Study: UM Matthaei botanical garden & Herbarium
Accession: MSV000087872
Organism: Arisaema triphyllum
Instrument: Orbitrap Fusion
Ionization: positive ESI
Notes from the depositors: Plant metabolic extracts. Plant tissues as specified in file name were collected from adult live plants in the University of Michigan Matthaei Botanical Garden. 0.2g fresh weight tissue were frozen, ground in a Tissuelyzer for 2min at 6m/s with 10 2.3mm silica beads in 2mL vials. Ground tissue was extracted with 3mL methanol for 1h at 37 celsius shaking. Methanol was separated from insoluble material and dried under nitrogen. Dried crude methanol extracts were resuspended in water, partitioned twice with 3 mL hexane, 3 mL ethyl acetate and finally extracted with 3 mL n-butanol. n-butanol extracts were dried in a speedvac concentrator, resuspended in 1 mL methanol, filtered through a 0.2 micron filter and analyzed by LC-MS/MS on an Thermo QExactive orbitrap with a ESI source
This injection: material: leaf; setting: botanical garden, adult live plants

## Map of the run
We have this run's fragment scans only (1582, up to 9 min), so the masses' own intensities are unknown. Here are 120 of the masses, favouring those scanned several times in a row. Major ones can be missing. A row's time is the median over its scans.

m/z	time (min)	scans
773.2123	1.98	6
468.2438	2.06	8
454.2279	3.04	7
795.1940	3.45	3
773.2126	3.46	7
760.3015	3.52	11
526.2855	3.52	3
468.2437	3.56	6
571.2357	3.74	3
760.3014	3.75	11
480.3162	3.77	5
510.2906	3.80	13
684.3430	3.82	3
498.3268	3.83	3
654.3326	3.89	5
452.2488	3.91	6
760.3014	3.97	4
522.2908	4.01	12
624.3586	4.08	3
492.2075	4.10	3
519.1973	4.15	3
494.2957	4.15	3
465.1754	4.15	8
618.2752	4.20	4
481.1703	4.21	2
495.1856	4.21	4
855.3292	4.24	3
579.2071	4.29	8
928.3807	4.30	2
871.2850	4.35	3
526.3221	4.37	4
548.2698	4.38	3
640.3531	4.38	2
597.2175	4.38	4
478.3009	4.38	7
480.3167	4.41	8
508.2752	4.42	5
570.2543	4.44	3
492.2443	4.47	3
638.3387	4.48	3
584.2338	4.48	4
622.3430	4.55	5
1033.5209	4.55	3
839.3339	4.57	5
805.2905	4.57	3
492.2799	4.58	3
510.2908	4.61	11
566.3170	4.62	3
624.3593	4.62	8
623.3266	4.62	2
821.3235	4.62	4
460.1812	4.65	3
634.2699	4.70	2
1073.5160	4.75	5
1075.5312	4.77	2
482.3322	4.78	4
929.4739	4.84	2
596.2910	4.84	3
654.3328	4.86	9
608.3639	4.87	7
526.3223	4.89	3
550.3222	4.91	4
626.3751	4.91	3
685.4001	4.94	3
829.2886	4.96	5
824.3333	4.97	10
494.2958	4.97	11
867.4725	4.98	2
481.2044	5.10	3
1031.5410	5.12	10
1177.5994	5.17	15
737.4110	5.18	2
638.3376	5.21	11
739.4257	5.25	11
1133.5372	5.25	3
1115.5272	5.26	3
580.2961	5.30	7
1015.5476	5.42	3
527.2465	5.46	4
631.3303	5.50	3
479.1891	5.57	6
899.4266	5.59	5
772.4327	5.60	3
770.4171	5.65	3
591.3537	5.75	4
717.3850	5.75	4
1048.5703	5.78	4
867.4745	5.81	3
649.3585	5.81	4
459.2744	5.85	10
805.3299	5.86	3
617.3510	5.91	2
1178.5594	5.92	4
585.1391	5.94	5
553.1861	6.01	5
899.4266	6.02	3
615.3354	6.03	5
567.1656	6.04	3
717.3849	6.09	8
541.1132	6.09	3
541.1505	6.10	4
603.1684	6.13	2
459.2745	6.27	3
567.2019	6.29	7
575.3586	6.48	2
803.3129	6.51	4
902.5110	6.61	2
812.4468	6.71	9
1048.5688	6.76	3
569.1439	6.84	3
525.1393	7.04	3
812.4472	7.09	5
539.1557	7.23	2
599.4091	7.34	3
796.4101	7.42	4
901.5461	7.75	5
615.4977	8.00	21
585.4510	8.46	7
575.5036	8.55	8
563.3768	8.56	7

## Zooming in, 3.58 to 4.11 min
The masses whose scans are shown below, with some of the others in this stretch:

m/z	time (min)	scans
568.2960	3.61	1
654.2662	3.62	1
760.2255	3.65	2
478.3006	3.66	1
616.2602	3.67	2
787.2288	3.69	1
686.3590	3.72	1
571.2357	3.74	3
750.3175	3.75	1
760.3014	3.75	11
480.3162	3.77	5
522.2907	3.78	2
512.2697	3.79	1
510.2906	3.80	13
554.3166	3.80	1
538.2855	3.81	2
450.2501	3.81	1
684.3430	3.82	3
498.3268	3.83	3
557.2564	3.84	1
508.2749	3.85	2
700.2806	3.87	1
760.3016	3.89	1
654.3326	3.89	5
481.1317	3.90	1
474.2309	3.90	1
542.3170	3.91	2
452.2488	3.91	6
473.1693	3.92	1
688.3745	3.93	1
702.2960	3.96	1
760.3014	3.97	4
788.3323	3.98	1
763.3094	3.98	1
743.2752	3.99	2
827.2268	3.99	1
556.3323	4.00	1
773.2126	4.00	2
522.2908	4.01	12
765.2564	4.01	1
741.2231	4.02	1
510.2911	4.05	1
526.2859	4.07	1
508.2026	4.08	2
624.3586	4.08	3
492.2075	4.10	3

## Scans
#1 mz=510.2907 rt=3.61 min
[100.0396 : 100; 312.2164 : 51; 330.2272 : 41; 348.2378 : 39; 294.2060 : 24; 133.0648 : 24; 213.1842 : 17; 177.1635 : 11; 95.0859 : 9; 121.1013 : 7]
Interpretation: Composition C23H44NO11+; not identified further. Estimated probability 0.99.
Peak formulas, by exact mass: 95.0859 = C7H11+; 100.0396 = C4H6NO2+; 121.1013 = C9H13+; 133.0648 = C9H9O+; 177.1635 = C13H21+; 213.1842 = C13H25O2+; 312.2164 = C17H30NO4+; 330.2272 = C17H32NO5+; 348.2378 = C17H34NO6+

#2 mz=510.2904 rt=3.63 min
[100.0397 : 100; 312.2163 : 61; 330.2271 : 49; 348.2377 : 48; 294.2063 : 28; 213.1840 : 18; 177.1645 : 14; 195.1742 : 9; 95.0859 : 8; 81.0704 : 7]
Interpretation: Composition C23H44NO11+; not identified further. Estimated probability 0.99.
Peak formulas, by exact mass: 81.0704 = C6H9+; 95.0859 = C7H11+; 100.0397 = C4H6NO2+; 177.1645 = C13H21+; 195.1742 = C13H23O+; 213.1840 = C13H25O2+; 312.2163 = C17H30NO4+; 330.2271 = C17H32NO5+; 348.2377 = C17H34NO6+

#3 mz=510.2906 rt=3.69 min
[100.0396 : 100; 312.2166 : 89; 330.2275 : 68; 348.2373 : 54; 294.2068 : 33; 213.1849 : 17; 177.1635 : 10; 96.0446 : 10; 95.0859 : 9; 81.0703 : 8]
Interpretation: Composition C23H44NO11+; not identified further. Estimated probability 0.99.
Peak formulas, by exact mass: 81.0703 = C6H9+; 95.0859 = C7H11+; 96.0446 = C5H6NO+; 100.0396 = C4H6NO2+; 177.1635 = C13H21+; 213.1849 = C13H25O2+; 312.2166 = C17H30NO4+; 330.2275 = C17H32NO5+; 348.2373 = C17H34NO6+

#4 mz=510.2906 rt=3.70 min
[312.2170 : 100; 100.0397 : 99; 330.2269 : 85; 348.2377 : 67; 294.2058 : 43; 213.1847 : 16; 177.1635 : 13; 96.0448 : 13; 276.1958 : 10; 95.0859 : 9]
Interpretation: Composition C23H44NO11+; not identified further. Estimated probability 0.99.
Peak formulas, by exact mass: 95.0859 = C7H11+; 96.0448 = C5H6NO+; 100.0397 = C4H6NO2+; 177.1635 = C13H21+; 213.1847 = C13H25O2+; 276.1958 = C17H26NO2+; 312.2170 = C17H30NO4+; 330.2269 = C17H32NO5+; 348.2377 = C17H34NO6+

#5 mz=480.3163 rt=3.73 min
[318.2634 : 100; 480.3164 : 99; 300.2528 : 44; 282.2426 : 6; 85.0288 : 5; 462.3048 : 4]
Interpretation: Ion C23H46NO9+, likely [M+H]+ of C23H45NO9; structure open. Estimated probability 0.89.
Peak formulas, by exact mass: 85.0288 = C4H5O2+; 282.2426 = C17H32NO2+; 300.2528 = C17H34NO3+; 318.2634 = C17H36NO4+; 462.3048 = C23H44NO8+; 480.3164 = C23H46NO9+ precursor

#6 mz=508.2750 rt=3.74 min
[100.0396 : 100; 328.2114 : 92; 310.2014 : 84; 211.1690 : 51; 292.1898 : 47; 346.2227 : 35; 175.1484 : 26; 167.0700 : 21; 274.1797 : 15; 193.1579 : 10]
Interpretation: Composition C23H42NO11+; not identified further. Estimated probability 0.97.
Peak formulas, by exact mass: 100.0396 = C4H6NO2+; 167.0700 = C9H11O3+; 175.1484 = C13H19+; 193.1579 = C13H21O+; 211.1690 = C13H23O2+; 274.1797 = C17H24NO2+; 310.2014 = C17H28NO4+; 328.2114 = C17H30NO5+; 346.2227 = C17H32NO6+

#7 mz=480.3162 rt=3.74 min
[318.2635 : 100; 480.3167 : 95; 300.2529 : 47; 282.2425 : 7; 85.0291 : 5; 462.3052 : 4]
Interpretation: Ion C23H46NO9+, likely [M+H]+ of C23H45NO9; structure open. Estimated probability 0.89.
Peak formulas, by exact mass: 85.0291 = C4H5O2+; 282.2425 = C17H32NO2+; 300.2529 = C17H34NO3+; 318.2635 = C17H36NO4+; 462.3052 = C23H44NO8+; 480.3167 = C23H46NO9+ precursor

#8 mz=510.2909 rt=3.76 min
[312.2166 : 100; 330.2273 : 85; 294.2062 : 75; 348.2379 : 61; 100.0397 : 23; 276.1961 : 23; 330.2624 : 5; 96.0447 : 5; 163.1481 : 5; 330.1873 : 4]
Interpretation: Composition C23H44NO11+; not identified further. Estimated probability 0.99.
Peak formulas, by exact mass: 96.0447 = C5H6NO+; 100.0397 = C4H6NO2+; 163.1481 = C12H19+; 276.1961 = C17H26NO2+; 312.2166 = C17H30NO4+; 330.2273 = C17H32NO5+; 348.2379 = C17H34NO6+

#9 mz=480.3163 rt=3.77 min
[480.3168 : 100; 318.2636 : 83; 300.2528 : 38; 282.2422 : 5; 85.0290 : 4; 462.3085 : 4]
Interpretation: Composition C23H46NO9+; not identified further. Estimated probability 0.97.
Peak formulas, by exact mass: 85.0290 = C4H5O2+; 282.2422 = C17H32NO2+; 300.2528 = C17H34NO3+; 318.2636 = C17H36NO4+; 480.3168 = C23H46NO9+ precursor

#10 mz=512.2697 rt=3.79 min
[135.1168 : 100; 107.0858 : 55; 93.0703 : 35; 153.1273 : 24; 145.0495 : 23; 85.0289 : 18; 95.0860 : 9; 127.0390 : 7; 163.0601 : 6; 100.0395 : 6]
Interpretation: Ion C22H42NO12+, likely [M+NH4]+ of C22H38O12; structure open. Estimated probability 0.99.
Peak formulas, by exact mass: 85.0289 = C4H5O2+; 93.0703 = C7H9+; 95.0860 = C7H11+; 107.0858 = C8H11+; 127.0390 = C6H7O3+; 135.1168 = C10H15+; 145.0495 = C6H9O4+; 153.1273 = C10H17O+; 163.0601 = C6H11O5+

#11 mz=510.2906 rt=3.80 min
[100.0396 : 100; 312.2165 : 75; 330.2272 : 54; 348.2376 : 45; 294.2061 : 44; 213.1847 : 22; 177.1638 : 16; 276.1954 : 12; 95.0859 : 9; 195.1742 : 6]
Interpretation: Composition C23H44NO11+; not identified further. Estimated probability 0.99.
Peak formulas, by exact mass: 95.0859 = C7H11+; 100.0396 = C4H6NO2+; 177.1638 = C13H21+; 195.1742 = C13H23O+; 213.1847 = C13H25O2+; 276.1954 = C17H26NO2+; 312.2165 = C17H30NO4+; 330.2272 = C17H32NO5+; 348.2376 = C17H34NO6+

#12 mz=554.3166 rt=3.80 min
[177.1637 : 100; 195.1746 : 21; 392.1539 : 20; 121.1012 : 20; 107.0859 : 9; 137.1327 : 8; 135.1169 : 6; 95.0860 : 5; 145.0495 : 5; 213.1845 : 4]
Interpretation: Ion C25H48NO12+, likely [M+NH4]+ of C25H44O12; structure open. Estimated probability 0.96.
Peak formulas, by exact mass: 95.0860 = C7H11+; 107.0859 = C8H11+; 121.1012 = C9H13+; 135.1169 = C10H15+; 137.1327 = C10H17+; 145.0495 = C6H9O4+; 177.1637 = C13H21+; 195.1746 = C13H23O+; 213.1845 = C13H25O2+

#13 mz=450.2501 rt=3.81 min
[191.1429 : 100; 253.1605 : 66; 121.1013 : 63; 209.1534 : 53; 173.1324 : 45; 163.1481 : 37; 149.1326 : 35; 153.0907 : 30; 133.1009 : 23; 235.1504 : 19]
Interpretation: By mass alone: 173.1324 C13H17+, 163.1481 C12H19+, 149.1326 C11H17+, 133.1009 C10H13+, 121.1013 C9H13+. No formula scored well. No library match.

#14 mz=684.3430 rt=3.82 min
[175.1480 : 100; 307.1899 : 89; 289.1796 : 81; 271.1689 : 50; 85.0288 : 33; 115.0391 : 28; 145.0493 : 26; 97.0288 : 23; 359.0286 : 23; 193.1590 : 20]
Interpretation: Ion C30H54NO16+, likely [M+NH4]+ of C30H50O16; structure open. Estimated probability 0.94.
Peak formulas, by exact mass: 85.0288 = C4H5O2+; 97.0288 = C5H5O2+; 115.0391 = C5H7O3+; 145.0493 = C6H9O4+; 175.1480 = C13H19+; 193.1590 = C13H21O+; 271.1689 = C18H23O2+; 289.1796 = C18H25O3+; 307.1899 = C18H27O4+

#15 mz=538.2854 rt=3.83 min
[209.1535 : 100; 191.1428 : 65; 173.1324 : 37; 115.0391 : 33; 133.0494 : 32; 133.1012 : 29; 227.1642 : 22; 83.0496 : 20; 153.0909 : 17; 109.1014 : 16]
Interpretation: Ion C24H44NO12+, likely [M+NH4]+ of C24H40O12; structure open. Estimated probability 0.99.
Peak formulas, by exact mass: 83.0496 = C5H7O+; 109.1014 = C8H13+; 115.0391 = C5H7O3+; 133.0494 = C5H9O4+; 133.1012 = C10H13+; 153.0909 = C9H13O2+; 173.1324 = C13H17+; 191.1428 = C13H19O+; 209.1535 = C13H21O2+; 227.1642 = C13H23O3+

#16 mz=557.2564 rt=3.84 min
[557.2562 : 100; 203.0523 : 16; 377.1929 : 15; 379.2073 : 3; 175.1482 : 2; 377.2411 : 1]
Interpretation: Tentatively CC1=C(C=CC(C)OC2OC(CO)C(O)C(O)C2O)C(C)(C)CC(OC2OC(CO)C(O)C(O)C2O)C1 or a related isomer (C25H42O12, [M+Na]+). Estimated probability 0.61. Likely class: Prenol lipids.
Peak formulas, by exact mass: 175.1482 = C13H19+; 203.0523 = C6H12NaO6+; 377.1929 = C19H30NaO6+; 557.2562 = C25H42NaO12+ precursor

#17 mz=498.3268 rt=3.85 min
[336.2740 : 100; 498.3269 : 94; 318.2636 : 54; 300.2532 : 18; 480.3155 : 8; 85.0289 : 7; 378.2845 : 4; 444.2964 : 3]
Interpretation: Composition C23H48NO10+; not identified further. Estimated probability 0.98. Likely class: Fatty Acyls.
Peak formulas, by exact mass: 85.0289 = C4H5O2+; 300.2532 = C17H34NO3+; 318.2636 = C17H36NO4+; 336.2740 = C17H38NO5+; 480.3155 = C23H46NO9+; 498.3269 = C23H48NO10+ precursor

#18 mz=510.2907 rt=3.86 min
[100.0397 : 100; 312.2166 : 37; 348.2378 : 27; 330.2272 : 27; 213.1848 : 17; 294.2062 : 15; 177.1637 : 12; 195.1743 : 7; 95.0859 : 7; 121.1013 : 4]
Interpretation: Composition C23H44NO11+; not identified further. Estimated probability 0.99. Likely class: Fatty Acyls.
Peak formulas, by exact mass: 95.0859 = C7H11+; 100.0397 = C4H6NO2+; 121.1013 = C9H13+; 177.1637 = C13H21+; 195.1743 = C13H23O+; 213.1848 = C13H25O2+; 312.2166 = C17H30NO4+; 330.2272 = C17H32NO5+; 348.2378 = C17H34NO6+

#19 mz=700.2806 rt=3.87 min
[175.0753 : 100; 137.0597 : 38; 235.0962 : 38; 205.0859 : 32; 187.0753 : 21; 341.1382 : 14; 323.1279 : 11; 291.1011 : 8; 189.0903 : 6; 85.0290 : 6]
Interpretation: Level 2: Pinoresinol diglucoside | C32H42O16 | [M+NH4]+ | COc1cc(C2OCC3C(c4ccc(OC5OC(CO)C(O)C(O)C5O)c(OC)c4)OCC23)ccc1OC1OC(CO)C(O)C(O)C1O Regioisomers cannot be ruled out by MS2.
Peak formulas, by exact mass: 85.0290 = C4H5O2+; 137.0597 = C8H9O2+; 175.0753 = C11H11O2+; 187.0753 = C12H11O2+; 189.0903 = C12H13O2+; 205.0859 = C12H13O3+; 235.0962 = C13H15O4+; 291.1011 = C19H15O3+; 323.1279 = C20H19O4+; 341.1382 = C20H21O5+

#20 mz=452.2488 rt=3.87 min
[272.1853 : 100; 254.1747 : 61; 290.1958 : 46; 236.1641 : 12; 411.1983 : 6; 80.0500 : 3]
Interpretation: Composition C20H38NO10+; not identified further. Estimated probability 0.99.
Peak formulas, by exact mass: 236.1641 = C14H22NO2+; 254.1747 = C14H24NO3+; 272.1853 = C14H26NO4+; 290.1958 = C14H28NO5+

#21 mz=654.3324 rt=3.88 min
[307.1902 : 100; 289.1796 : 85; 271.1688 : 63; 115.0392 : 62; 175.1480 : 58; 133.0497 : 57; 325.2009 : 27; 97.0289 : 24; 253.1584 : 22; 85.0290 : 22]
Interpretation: Ion C29H52NO15+, likely [M+NH4]+ of C29H48O15; structure open. Estimated probability 0.97.
Peak formulas, by exact mass: 85.0290 = C4H5O2+; 97.0289 = C5H5O2+; 115.0392 = C5H7O3+; 133.0497 = C5H9O4+; 175.1480 = C13H19+; 253.1584 = C18H21O+; 271.1688 = C18H23O2+; 289.1796 = C18H25O3+; 307.1902 = C18H27O4+; 325.2009 = C18H29O5+

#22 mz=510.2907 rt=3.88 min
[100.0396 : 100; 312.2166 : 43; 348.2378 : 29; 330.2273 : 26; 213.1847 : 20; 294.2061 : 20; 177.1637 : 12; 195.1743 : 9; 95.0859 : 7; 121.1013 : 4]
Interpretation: Composition C23H44NO11+; not identified further. Estimated probability 0.99. Likely class: Fatty Acyls.
Peak formulas, by exact mass: 95.0859 = C7H11+; 100.0396 = C4H6NO2+; 121.1013 = C9H13+; 177.1637 = C13H21+; 195.1743 = C13H23O+; 213.1847 = C13H25O2+; 312.2166 = C17H30NO4+; 330.2273 = C17H32NO5+; 348.2378 = C17H34NO6+

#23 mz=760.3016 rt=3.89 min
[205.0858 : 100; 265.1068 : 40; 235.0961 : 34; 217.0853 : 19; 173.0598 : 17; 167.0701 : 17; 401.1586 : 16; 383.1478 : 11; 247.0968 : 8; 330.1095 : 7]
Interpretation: [M+NH4]+ of Eleutheroside E (C34H46O18); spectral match. C1(O)C(CO)OC(Oc2c(OC)cc(C3OCC4C(c5cc(OC)c(OC6OC(CO)C(O)C(O)C6O)c(OC)c5)OCC34)cc2OC)C(O)C1O A positional isomer or stereoisomer could give the same spectrum.
Peak formulas, by exact mass: 167.0701 = C9H11O3+; 173.0598 = C11H9O2+; 205.0858 = C12H13O3+; 217.0853 = C13H13O3+; 235.0961 = C13H15O4+; 247.0968 = C14H15O4+; 265.1068 = C14H17O5+; 383.1478 = C22H23O6+; 401.1586 = C22H25O7+

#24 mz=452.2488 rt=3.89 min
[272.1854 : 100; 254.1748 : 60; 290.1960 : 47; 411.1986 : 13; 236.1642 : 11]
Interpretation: Composition C20H38NO10+; not identified further. Estimated probability 0.99.
Peak formulas, by exact mass: 236.1642 = C14H22NO2+; 254.1748 = C14H24NO3+; 272.1854 = C14H26NO4+; 290.1960 = C14H28NO5+

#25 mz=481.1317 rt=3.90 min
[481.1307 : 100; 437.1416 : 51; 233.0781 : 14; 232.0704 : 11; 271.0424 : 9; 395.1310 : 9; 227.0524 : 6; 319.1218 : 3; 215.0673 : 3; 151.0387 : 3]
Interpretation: Ion C20H26NaO12+, likely [M+Na]+ of C20H26O12; structure open. Estimated probability 0.95.
Peak formulas, by exact mass: 151.0387 = C8H7O3+; 215.0673 = C11H12NaO3+; 227.0524 = C8H12NaO6+; 232.0704 = C11H13NaO4+•; 233.0781 = C11H14NaO4+; 271.0424 = C9H12NaO8+; 395.1310 = C17H24NaO9+; 437.1416 = C19H26NaO10+; 481.1307 = C20H26NaO12+ precursor
Possible structures for C20H26O12 [M+Na]+ (probability): COc1cc(C=CCO)cc(OC)c1OC1OC(COC(=O)CC(=O)O)C(O)C(O)C1O (in silico) (0.20); something else (0.80)

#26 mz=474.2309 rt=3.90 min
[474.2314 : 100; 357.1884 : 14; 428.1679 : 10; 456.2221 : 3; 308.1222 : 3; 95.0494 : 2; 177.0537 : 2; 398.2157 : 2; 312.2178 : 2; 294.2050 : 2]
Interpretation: Losses from the precursor: H2O to 456.2221. By mass alone: 95.0494 C6H7O+. No formula scored well. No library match.

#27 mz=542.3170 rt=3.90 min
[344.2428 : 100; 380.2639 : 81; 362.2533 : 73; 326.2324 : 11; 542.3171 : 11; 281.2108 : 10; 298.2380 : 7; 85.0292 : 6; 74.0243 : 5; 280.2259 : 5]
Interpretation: Ion C24H48NO12+, likely [M+H]+ of C24H47NO12; structure open. Estimated probability 0.96. Likely class: Fatty Acyls.
Peak formulas, by exact mass: 74.0243 = C2H4NO2+; 85.0292 = C4H5O2+; 280.2259 = C17H30NO2+; 281.2108 = C17H29O3+; 298.2380 = C17H32NO3+; 344.2428 = C18H34NO5+; 362.2533 = C18H36NO6+; 380.2639 = C18H38NO7+; 542.3171 = C24H48NO12+ precursor

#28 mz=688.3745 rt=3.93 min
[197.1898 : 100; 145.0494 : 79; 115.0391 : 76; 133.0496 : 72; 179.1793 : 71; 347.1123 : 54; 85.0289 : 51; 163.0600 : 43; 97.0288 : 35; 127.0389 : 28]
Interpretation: Ion C30H58NO16+, likely [M+NH4]+ of C30H54O16; structure open. Estimated probability 0.97.
Peak formulas, by exact mass: 85.0289 = C4H5O2+; 97.0288 = C5H5O2+; 115.0391 = C5H7O3+; 127.0389 = C6H7O3+; 133.0496 = C5H9O4+; 145.0494 = C6H9O4+; 163.0600 = C6H11O5+; 179.1793 = C13H23+; 197.1898 = C13H25O+; 347.1123 = C18H19O7+

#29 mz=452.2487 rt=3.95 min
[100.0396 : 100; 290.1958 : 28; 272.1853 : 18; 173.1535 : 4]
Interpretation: Ion C20H38NO10+, likely [M+H]+ of C20H37NO10; structure open. A better scan would help confirm this. Estimated probability 0.78.
Peak formulas, by exact mass: 100.0396 = C4H6NO2+; 272.1853 = C14H26NO4+; 290.1958 = C14H28NO5+

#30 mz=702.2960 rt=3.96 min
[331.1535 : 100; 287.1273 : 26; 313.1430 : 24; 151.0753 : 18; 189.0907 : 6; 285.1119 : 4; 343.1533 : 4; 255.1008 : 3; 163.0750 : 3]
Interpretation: Ion C32H48NO16+, likely [M+NH4]+ of C32H44O16; structure open. Estimated probability 0.99.
Peak formulas, by exact mass: 151.0753 = C9H11O2+; 189.0907 = C12H13O2+; 285.1119 = C17H17O4+; 287.1273 = C17H19O4+; 313.1430 = C19H21O4+; 331.1535 = C19H23O5+

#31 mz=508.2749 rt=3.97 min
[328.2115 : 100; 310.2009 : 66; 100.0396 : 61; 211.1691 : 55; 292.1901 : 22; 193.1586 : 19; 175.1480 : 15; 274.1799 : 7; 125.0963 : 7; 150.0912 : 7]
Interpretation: Composition C23H42NO11+; not identified further. Estimated probability 0.97.
Peak formulas, by exact mass: 100.0396 = C4H6NO2+; 125.0963 = C8H13O+; 150.0912 = C9H12NO+; 175.1480 = C13H19+; 193.1586 = C13H21O+; 211.1691 = C13H23O2+; 274.1799 = C17H24NO2+; 310.2009 = C17H28NO4+; 328.2115 = C17H30NO5+

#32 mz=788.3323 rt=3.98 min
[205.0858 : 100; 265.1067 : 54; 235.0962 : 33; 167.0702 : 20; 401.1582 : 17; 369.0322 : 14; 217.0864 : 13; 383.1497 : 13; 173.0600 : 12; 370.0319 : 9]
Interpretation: Ion formula probably C36H54NO18+. Estimated probability 0.88.
Peak formulas, by exact mass: 167.0702 = C9H11O3+; 173.0600 = C11H9O2+; 205.0858 = C12H13O3+; 217.0864 = C13H13O3+; 235.0962 = C13H15O4+; 265.1067 = C14H17O5+; 383.1497 = C22H23O6+; 401.1582 = C22H25O7+

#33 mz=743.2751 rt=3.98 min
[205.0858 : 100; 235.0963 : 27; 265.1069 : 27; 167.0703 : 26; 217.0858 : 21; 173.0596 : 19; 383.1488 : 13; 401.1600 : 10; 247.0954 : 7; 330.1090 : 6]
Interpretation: Tentative: Eleutheroside E (C34H46O18, [M+H]+), OC1C(CO)OC(Oc2c(OC)cc(C3OCC4C(c5cc(OC)c(OC6OC(CO)C(O)C(O)C6O)c(OC)c5)OCC34)cc2OC)C(O)C1O, or a close isomer.
Peak formulas, by exact mass: 167.0703 = C9H11O3+; 173.0596 = C11H9O2+; 205.0858 = C12H13O3+; 217.0858 = C13H13O3+; 235.0963 = C13H15O4+; 247.0954 = C14H15O4+; 265.1069 = C14H17O5+

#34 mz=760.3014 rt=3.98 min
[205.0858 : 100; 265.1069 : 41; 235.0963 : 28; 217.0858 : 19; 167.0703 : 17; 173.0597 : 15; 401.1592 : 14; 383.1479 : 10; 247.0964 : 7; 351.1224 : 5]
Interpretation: Elutes with scan 33, and the two masses fit one molecule, C34H46O18, as [M+H]+ there and [M+NH4]+ here. Eleutheroside E, C34H46O18, [M+NH4]+, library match (level 2). SMILES COc1cc(C2OCC3C(c4cc(OC)c(OC5OC(CO)C(O)C(O)C5O)c(OC)c4)OCC23)cc(OC)c1OC1OC(CO)C(O)C(O)C1O Regioisomers cannot be ruled out by MS2.
Peak formulas, by exact mass: 167.0703 = C9H11O3+; 173.0597 = C11H9O2+; 205.0858 = C12H13O3+; 217.0858 = C13H13O3+; 235.0963 = C13H15O4+; 247.0964 = C14H15O4+; 265.1069 = C14H17O5+; 351.1224 = C21H19O5+; 383.1479 = C22H23O6+; 401.1592 = C22H25O7+

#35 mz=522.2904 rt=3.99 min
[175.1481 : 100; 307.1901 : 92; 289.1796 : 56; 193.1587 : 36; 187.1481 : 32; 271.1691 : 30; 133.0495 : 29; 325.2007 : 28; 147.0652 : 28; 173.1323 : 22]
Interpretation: Ion C24H44NO11+, likely [M+NH4]+ of C24H40O11; structure open. Estimated probability 0.98.
Peak formulas, by exact mass: 133.0495 = C5H9O4+; 147.0652 = C6H11O4+; 173.1323 = C13H17+; 175.1481 = C13H19+; 187.1481 = C14H19+; 193.1587 = C13H21O+; 271.1691 = C18H23O2+; 325.2007 = C18H29O5+

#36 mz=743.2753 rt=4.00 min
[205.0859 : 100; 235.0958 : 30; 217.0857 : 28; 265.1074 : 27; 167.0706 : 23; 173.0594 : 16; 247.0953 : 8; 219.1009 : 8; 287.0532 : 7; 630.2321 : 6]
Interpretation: Comes out with scan 34, and the two masses fit one molecule, C34H46O18, as [M+NH4]+ there and [M+H]+ here. [M+H]+ of C34H46O18: Eleutheroside E, COc1cc(C2OCC3C(c4cc(OC)c(OC5OC(CO)C(O)C(O)C5O)c(OC)c4)OCC23)cc(OC)c1OC1OC(CO)C(O)C(O)C1O, or an isomer much like it. Estimated probability 0.99.
Peak formulas, by exact mass: 167.0706 = C9H11O3+; 173.0594 = C11H9O2+; 205.0859 = C12H13O3+; 217.0857 = C13H13O3+; 219.1009 = C13H15O3+; 235.0958 = C13H15O4+; 265.1074 = C14H17O5+
Possible structures for C34H46O18 [M+H]+ (probability): Eleutheroside E, COc1cc(C2OCC3C(c4cc(OC)c(OC5OC(CO)C(O)C(O)C5O)c(OC)c4)OCC23)cc(OC)c1OC1OC(CO)C(O)C(O)C1O (0.47); COc1cc(C2OCC3C(c4cc(OC)c(OC5OC(CO)C(O)C(O)C5O)c(OC)c4)OCC23)cc(CO)c1OC1OC(CO)C(O)C(O)C1O (0.05); COC1=C(C2OC(CO)C(O)C(O)C2O)C(OC)C(=O)C(C2OCC3C(c4cc(OC)c(OC5OC(CO)C(O)C(O)C5O)c(OC)c4)OCC23)=C1 (0.03); something else (0.45)

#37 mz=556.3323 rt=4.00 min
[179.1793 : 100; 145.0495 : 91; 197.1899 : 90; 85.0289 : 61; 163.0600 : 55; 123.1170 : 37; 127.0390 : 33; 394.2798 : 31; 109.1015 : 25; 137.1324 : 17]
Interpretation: Composition C25H50NO12+; not identified further. Estimated probability 1.00.
Peak formulas, by exact mass: 85.0289 = C4H5O2+; 109.1015 = C8H13+; 123.1170 = C9H15+; 127.0390 = C6H7O3+; 137.1324 = C10H17+; 145.0495 = C6H9O4+; 163.0600 = C6H11O5+; 179.1793 = C13H23+; 197.1899 = C13H25O+; 394.2798 = C19H40NO7+

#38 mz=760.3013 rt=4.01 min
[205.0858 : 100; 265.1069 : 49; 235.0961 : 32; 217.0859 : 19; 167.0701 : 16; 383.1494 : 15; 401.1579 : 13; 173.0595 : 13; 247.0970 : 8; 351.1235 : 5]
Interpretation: Elutes with scan 33, and together they fit one molecule, C34H46O18, as [M+H]+ there and [M+NH4]+ here. Neutral formula C34H46O18 ([M+NH4]+); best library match Eleutheroside E, SMILES COc1cc(C2OCC3C(c4cc(OC)c(OC5OC(CO)C(O)C(O)C5O)c(OC)c4)OCC23)cc(OC)c1OC1OC(CO)C(O)C(O)C1O. No standard was run, so an isomer is possible.
Peak formulas, by exact mass: 167.0701 = C9H11O3+; 173.0595 = C11H9O2+; 205.0858 = C12H13O3+; 217.0859 = C13H13O3+; 235.0961 = C13H15O4+; 247.0970 = C14H15O4+; 265.1069 = C14H17O5+; 383.1494 = C22H23O6+; 401.1579 = C22H25O7+

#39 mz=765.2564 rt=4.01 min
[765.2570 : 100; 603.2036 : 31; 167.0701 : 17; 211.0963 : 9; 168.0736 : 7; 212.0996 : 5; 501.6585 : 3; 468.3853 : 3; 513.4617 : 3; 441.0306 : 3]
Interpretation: Elutes with scan 34, and the two masses fit one molecule, C34H46O18, as [M+NH4]+ there and [M+Na]+ here. Tentatively Eleutheroside E, COc1cc(C2OCC3C(c4cc(OC)c(OC5OC(CO)C(O)C(O)C5O)c(OC)c4)OCC23)cc(OC)c1OC1OC(CO)C(O)C(O)C1O or a related isomer (C34H46O18, [M+Na]+). Estimated probability 0.61.
Peak formulas, by exact mass: 167.0701 = C9H11O3+; 211.0963 = C11H15O4+; 441.0306 = C17H13O14+; 603.2036 = C28H36NaO13+; 765.2570 = C34H46NaO18+ precursor

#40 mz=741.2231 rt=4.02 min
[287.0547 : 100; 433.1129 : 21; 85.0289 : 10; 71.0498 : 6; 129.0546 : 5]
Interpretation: Ion C33H41O19+, likely [M+H]+ of C33H40O19; structure open. Estimated probability 1.00. Likely class: Flavonoids.
Peak formulas, by exact mass: 71.0498 = C4H7O+; 85.0289 = C4H5O2+; 129.0546 = C6H9O3+; 287.0547 = C15H11O6+; 433.1129 = C21H21O10+
Possible structures for C33H40O19 [M+H]+ (probability): Kaempferol-3-Glucoside-2''-Rhamnoside-7-Rhamnoside, CC1OC(Oc2cc(O)c3c(=O)c(OC4OC(CO)C(O)C(O)C4OC4OC(C)C(O)C(O)C4O)c(-c4ccc(O)cc4)oc3c2)C(O)C(O)C1O (0.16); CC1OC(Oc2cc(O)c3c(=O)c(OC4OC(C)C(O)C(O)C4OC4OC(CO)C(O)C(O)C4O)c(-c4ccc(O)cc4)oc3c2)C(O)C(O)C1O (0.10); CC1OC(Oc2c(-c3ccc(O)cc3)oc3cc(OC4OC(CO)C(O)C(O)C4OC4OC(C)C(O)C(O)C4O)cc(O)c3c2=O)C(O)C(O)C1O (0.09); CC1OC(Oc2cc(O)c3c(=O)c(OC4OC(C)C(OC5OC(CO)C(O)C(O)C5O)C(O)C4O)c(-c4ccc(O)cc4)oc3c2)C(O)C(O)C1O (0.08); something else (0.57)

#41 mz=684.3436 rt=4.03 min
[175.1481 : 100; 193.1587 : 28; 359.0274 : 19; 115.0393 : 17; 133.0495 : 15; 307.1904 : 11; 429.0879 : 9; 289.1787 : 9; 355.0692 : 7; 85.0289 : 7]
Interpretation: Ion C30H54NO16+, likely [M+NH4]+ of C30H50O16; structure open. Estimated probability 0.92. Likely class: Fatty Acyls.
Peak formulas, by exact mass: 85.0289 = C4H5O2+; 115.0393 = C5H7O3+; 133.0495 = C5H9O4+; 175.1481 = C13H19+; 193.1587 = C13H21O+; 289.1787 = C18H25O3+; 307.1904 = C18H27O4+; 429.0879 = C14H21O15+

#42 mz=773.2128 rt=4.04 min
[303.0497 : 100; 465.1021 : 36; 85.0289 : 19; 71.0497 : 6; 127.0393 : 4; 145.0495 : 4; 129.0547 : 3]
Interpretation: Ion C33H41O21+, likely [M+H]+ of C33H40O21; structure open. Estimated probability 0.99. Likely class: Flavonoids.
Peak formulas, by exact mass: 71.0497 = C4H7O+; 85.0289 = C4H5O2+; 127.0393 = C6H7O3+; 145.0495 = C6H9O4+; 303.0497 = C15H11O7+; 465.1021 = C21H21O12+
Possible structures for C33H40O21 [M+H]+ (probability): CC1OC(OC2C(Oc3c(-c4ccc(O)c(O)c4)oc4cc(OC5OC(CO)C(O)C(O)C5O)cc(O)c4c3=O)OC(CO)C(O)C2O)C(O)C(O)C1O (0.08); CC1OC(OCC2OC(Oc3c(-c4ccc(O)cc4)oc4cc(O)c(OC5OC(CO)C(O)C(O)C5O)c(O)c4c3=O)C(O)C(O)C2O)C(O)C(O)C1O (0.04); CC1OC(OCC2OC(Oc3cc(O)c4c(=O)c(OC5OC(CO)C(O)C(O)C5O)c(-c5ccc(O)c(O)c5)oc4c3)C(O)C(O)C2O)C(O)C(O)C1O (0.03); something else (0.85)

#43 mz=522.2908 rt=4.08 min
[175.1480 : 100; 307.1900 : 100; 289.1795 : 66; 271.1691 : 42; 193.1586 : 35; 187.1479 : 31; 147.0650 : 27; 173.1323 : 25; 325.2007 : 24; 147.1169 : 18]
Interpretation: Ion C24H44NO11+, likely [M+NH4]+ of C24H40O11; structure open. Estimated probability 0.98.
Peak formulas, by exact mass: 147.0650 = C6H11O4+; 147.1169 = C11H15+; 173.1323 = C13H17+; 175.1480 = C13H19+; 187.1479 = C14H19+; 193.1586 = C13H21O+; 271.1691 = C18H23O2+; 325.2007 = C18H29O5+

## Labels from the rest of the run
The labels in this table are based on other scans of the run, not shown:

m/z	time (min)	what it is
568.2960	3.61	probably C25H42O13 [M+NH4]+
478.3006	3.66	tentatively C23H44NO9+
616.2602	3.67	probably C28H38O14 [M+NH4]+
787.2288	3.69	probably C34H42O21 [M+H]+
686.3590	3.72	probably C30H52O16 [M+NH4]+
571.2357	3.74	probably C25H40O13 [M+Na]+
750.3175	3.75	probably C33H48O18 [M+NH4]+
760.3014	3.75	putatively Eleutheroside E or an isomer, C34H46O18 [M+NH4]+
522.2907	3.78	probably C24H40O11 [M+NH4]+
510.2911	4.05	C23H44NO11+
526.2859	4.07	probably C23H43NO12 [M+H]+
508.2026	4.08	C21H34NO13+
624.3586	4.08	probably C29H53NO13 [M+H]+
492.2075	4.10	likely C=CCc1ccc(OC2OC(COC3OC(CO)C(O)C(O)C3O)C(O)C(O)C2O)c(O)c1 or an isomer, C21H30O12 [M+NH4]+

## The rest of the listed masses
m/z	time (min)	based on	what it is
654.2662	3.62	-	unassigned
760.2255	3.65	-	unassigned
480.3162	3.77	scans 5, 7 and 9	probably C23H45NO9 [M+H]+
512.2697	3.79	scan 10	probably C22H38O12 [M+NH4]+
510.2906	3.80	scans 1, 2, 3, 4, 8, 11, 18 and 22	C23H44NO11+
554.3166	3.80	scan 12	probably C25H44O12 [M+NH4]+
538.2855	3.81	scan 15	probably C24H40O12 [M+NH4]+
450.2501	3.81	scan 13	unassigned
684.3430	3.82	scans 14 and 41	probably C30H50O16 [M+NH4]+
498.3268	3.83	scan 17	C23H48NO10+
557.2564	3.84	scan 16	tentatively CC1=C(C=CC(C)OC2OC(CO)C(O)C(O)C2O)C(C)(C)CC(OC2OC(CO)C(O)C(O)C2O)C1 or an isomer, C25H42O12 [M+Na]+
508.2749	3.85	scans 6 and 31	C23H42NO11+
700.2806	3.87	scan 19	putatively Pinoresinol diglucoside or an isomer, C32H42O16 [M+NH4]+
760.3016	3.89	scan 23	putatively Eleutheroside E or an isomer, C34H46O18 [M+NH4]+
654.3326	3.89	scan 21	probably C29H48O15 [M+NH4]+
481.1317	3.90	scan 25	probably C20H26O12 [M+Na]+
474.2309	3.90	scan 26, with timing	probably [M+Na]+ of the molecule that gives 452.2488 (C20H37NO10)
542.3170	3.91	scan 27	probably C24H47NO12 [M+H]+
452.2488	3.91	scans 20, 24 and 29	probably C20H37NO10 [M+H]+
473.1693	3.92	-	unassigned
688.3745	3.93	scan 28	probably C30H54O16 [M+NH4]+
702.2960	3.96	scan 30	probably C32H44O16 [M+NH4]+
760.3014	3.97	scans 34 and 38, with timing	probably [M+NH4]+ of the molecule that gives 743.2752 (Eleutheroside E or an isomer)
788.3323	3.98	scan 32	tentatively C36H54NO18+
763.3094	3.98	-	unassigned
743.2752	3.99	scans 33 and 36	Eleutheroside E or an isomer, C34H46O18 [M+H]+
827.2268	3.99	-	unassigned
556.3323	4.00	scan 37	C25H50NO12+
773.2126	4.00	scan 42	probably C33H40O21 [M+H]+
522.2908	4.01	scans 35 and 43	probably C24H40O11 [M+NH4]+
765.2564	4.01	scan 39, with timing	probably [M+Na]+ of the molecule that gives 743.2752 (Eleutheroside E or an isomer)
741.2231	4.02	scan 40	probably C33H40O19 [M+H]+

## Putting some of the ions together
- At 3.91 min, 2 masses probably come from one molecule, C20H37NO10: 452.2488 [M+H]+ and 474.2309 [M+Na]+.
- At 3.99 min, 3 masses probably come from one molecule, Eleutheroside E or an isomer (C34H46O18): 743.2752 [M+H]+, 765.2564 [M+Na]+ and 760.3014 [M+NH4]+.